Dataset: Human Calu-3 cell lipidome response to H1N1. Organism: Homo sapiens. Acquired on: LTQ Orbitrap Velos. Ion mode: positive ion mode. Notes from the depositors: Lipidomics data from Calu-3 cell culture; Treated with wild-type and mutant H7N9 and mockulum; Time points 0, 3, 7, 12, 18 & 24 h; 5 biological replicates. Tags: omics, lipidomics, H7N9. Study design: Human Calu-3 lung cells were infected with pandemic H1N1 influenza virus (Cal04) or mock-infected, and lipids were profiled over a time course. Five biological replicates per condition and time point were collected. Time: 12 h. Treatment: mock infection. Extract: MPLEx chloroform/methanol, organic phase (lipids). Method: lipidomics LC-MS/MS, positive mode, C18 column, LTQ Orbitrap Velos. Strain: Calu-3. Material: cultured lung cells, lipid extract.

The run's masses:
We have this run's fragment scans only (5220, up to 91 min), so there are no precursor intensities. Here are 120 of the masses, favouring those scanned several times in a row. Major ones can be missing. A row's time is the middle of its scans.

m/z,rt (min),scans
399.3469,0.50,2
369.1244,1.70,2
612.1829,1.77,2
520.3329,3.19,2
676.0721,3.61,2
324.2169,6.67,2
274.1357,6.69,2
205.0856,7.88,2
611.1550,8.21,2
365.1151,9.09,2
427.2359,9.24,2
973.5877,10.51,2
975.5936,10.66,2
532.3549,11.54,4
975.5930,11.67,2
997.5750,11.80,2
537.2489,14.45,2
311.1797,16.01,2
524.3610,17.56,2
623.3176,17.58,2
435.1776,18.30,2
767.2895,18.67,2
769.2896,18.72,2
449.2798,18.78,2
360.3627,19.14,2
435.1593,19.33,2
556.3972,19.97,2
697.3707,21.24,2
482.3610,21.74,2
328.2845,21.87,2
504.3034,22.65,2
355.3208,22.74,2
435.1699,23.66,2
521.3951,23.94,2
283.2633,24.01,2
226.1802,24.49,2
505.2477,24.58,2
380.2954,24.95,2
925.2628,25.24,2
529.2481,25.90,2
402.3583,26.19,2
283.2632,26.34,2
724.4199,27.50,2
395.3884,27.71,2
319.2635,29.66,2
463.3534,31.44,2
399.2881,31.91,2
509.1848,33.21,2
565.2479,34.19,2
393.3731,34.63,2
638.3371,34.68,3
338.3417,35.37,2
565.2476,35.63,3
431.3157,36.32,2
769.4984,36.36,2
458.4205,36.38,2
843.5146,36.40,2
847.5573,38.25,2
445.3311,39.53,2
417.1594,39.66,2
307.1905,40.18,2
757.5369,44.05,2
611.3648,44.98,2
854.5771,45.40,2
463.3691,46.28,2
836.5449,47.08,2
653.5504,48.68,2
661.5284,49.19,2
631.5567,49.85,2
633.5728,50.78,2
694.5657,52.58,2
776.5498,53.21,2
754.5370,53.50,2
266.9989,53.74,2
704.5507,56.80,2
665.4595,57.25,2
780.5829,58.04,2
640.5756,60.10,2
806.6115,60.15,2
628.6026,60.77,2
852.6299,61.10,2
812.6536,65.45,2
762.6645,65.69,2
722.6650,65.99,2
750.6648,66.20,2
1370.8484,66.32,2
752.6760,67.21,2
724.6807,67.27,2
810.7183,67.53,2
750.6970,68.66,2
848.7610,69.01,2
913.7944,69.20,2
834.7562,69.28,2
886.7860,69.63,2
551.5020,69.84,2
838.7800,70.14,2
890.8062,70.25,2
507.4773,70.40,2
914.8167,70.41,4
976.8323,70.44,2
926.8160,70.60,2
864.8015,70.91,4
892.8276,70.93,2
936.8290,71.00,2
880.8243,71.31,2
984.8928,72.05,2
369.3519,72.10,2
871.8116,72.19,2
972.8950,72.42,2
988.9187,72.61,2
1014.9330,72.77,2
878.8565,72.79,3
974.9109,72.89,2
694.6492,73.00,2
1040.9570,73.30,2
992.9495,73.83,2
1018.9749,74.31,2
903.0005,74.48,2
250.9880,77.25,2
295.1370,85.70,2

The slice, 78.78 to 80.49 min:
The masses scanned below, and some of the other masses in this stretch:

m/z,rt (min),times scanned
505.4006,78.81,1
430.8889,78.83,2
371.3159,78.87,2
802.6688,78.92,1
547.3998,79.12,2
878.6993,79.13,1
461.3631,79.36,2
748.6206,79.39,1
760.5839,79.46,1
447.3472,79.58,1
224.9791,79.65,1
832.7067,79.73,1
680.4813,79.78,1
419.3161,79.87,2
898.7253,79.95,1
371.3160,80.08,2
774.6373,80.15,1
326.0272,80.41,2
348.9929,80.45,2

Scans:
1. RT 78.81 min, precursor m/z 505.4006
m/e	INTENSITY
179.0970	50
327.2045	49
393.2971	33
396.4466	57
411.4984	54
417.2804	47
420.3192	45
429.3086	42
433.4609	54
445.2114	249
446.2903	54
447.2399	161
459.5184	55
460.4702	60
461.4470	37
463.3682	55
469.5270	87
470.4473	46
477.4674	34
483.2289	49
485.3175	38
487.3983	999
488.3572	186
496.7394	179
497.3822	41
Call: Ion formula probably C30H53N2O4+. A better scan would help confirm this. Much of the strong signal is not assigned to this ion.

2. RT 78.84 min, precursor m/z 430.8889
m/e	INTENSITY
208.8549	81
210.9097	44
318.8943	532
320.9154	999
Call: Likely inorganic or metal-containing ion. A better scan would help confirm this.

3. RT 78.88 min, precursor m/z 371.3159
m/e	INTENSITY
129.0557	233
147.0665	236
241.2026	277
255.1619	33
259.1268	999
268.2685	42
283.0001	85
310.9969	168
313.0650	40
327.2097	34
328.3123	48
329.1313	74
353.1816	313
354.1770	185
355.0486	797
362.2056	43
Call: Composition C22H43O4+; not identified further. A better scan would help confirm this. Much of the strong signal is not assigned to this ion.

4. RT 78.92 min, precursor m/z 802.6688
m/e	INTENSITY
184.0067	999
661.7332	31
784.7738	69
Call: Ion formula probably C46H93NO7P+. A better scan would help confirm this.

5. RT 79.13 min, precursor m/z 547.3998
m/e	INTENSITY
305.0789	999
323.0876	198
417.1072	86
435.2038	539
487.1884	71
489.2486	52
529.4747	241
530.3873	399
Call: Composition C33H55O6+; not identified further. A better scan would help confirm this. Much of the strong signal is not assigned to this ion.

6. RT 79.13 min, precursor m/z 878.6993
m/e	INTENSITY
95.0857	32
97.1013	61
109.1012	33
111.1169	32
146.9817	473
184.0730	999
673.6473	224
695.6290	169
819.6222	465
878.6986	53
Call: Ion formula probably C52H97NO7P+. The call may need more than this one scan.
Annotated peaks:
- 878.6986 C52H97NO7P+ (precursor)
- 819.6222 C49H88O7P+ (loss of C3H9N)
- 673.6473 C45H85O3+
- 184.0730 C5H15NO4P+
- 97.1013 C7H13+

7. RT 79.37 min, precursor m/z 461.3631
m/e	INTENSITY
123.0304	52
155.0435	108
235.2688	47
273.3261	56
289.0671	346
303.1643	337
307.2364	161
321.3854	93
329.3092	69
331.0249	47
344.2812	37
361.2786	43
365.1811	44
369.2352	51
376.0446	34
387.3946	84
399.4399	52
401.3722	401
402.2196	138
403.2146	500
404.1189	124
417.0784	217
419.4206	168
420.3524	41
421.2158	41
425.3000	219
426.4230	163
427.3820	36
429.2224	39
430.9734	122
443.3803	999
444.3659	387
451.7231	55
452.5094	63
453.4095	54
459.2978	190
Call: Ion formula probably C29H49O4+. A better scan would help confirm this.

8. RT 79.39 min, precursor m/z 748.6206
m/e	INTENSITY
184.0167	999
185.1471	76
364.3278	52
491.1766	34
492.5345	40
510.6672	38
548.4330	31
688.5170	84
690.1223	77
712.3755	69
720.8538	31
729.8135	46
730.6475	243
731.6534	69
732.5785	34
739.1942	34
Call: Ion formula probably C42H87NO7P+.
Annotated peaks:
- 184.0167 C7H7NO3P+

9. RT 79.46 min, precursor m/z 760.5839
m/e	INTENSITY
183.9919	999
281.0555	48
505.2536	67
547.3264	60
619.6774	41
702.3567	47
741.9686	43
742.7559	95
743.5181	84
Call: Ion formula probably C42H83NO8P+.
Annotated peaks:
- 183.9919 C7H5O4P+•

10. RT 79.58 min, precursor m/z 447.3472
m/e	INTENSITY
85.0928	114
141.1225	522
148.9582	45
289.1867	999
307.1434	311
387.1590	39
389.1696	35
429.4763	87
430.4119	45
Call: Ion formula probably C28H47O4+. This ion alone may not settle the call. Much of the strong signal is not assigned to this ion.

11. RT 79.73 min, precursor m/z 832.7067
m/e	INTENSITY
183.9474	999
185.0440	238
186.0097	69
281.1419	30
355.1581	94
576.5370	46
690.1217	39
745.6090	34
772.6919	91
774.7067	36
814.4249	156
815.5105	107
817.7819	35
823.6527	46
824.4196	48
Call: Ion formula probably C48H97NO7P+. The selected precursor is its M+2 isotope peak.

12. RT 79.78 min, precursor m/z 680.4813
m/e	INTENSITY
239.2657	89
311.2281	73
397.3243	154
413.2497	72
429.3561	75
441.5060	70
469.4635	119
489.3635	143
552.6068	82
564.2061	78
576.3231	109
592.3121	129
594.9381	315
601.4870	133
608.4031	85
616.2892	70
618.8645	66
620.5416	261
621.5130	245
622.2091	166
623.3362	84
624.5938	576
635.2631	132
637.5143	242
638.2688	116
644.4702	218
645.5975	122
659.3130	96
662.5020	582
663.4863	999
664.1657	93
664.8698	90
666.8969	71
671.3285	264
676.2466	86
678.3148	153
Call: Ion formula probably C42H67NO4P+. This ion alone may not settle the call.

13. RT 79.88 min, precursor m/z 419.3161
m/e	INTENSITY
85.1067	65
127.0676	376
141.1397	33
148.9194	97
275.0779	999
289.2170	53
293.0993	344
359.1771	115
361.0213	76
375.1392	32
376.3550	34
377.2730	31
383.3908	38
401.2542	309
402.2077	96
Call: Composition C26H43O4+; not identified further. A better scan would help confirm this. Much of the strong signal is not assigned to this ion.

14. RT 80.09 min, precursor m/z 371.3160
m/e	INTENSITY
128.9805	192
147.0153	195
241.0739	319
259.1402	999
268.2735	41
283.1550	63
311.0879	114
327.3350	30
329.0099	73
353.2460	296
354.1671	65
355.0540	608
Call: Composition C22H43O4+; not identified further. A better scan would help confirm this. Much of the strong signal is not assigned to this ion.

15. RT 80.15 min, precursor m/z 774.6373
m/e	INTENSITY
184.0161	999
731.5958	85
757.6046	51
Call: Tentatively the lipid PC O-36:1 (C44H88NO7P, [M+H]+). A better scan would help confirm this.
Annotated peaks:
- 731.5958 C42H84O7P+ (loss of C2H5N)
- 184.0161 C7H7NO3P+

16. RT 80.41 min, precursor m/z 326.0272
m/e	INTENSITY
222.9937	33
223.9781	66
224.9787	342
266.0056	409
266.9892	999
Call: Likely inorganic or metal-containing ion. A better scan would help confirm this.

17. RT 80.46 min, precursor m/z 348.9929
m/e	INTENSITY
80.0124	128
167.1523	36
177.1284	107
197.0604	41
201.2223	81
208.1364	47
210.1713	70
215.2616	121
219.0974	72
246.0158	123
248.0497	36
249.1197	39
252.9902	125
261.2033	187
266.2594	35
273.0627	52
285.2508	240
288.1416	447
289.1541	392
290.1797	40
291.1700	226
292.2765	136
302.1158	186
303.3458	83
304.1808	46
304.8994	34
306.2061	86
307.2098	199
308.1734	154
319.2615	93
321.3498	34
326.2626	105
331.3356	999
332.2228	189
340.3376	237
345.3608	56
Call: Likely inorganic or metal-containing ion. A better scan would help confirm this.

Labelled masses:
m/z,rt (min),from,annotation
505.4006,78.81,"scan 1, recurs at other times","tentatively C30H53N2O4+ (the spectrum may be mixed) (perhaps background, or a peak's tail)"
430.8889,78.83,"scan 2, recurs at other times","probably an inorganic or metal-containing ion (perhaps background, or a peak's tail)"
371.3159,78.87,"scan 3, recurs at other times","probably C22H43O4+ (the spectrum may be mixed) (perhaps background, or a peak's tail)"
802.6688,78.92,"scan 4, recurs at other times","tentatively C46H93NO7P+ (perhaps background, or a peak's tail)"
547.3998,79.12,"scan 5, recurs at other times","probably C33H55O6+ (the spectrum may be mixed) (perhaps background, or a peak's tail)"
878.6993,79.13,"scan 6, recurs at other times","tentatively C52H97NO7P+ (perhaps background, or a peak's tail)"
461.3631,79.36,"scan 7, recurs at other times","tentatively C29H49O4+ (perhaps background, or a peak's tail)"
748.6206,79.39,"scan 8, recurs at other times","tentatively C42H87NO7P+ (perhaps background, or a peak's tail)"
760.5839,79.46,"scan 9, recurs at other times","tentatively C42H83NO8P+ (perhaps background, or a peak's tail)"
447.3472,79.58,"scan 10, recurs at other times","tentatively C28H47O4+ (the spectrum may be mixed) (perhaps background, or a peak's tail)"
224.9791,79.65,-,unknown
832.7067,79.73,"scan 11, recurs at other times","perhaps an isotope peak of C48H97NO7P+ (perhaps background, or a peak's tail)"
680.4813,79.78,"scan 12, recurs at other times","tentatively C42H67NO4P+ (perhaps background, or a peak's tail)"
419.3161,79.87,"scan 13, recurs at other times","probably C26H43O4+ (the spectrum may be mixed) (perhaps background, or a peak's tail)"
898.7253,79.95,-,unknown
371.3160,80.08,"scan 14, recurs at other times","probably C22H43O4+ (the spectrum may be mixed) (perhaps background, or a peak's tail)"
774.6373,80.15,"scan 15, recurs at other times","tentatively PC O-36:1, C44H88NO7P [M+H]+ (perhaps background, or a peak's tail)"
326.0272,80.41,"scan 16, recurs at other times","probably an inorganic or metal-containing ion (perhaps background, or a peak's tail)"
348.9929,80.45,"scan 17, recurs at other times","probably an inorganic or metal-containing ion (perhaps background, or a peak's tail)"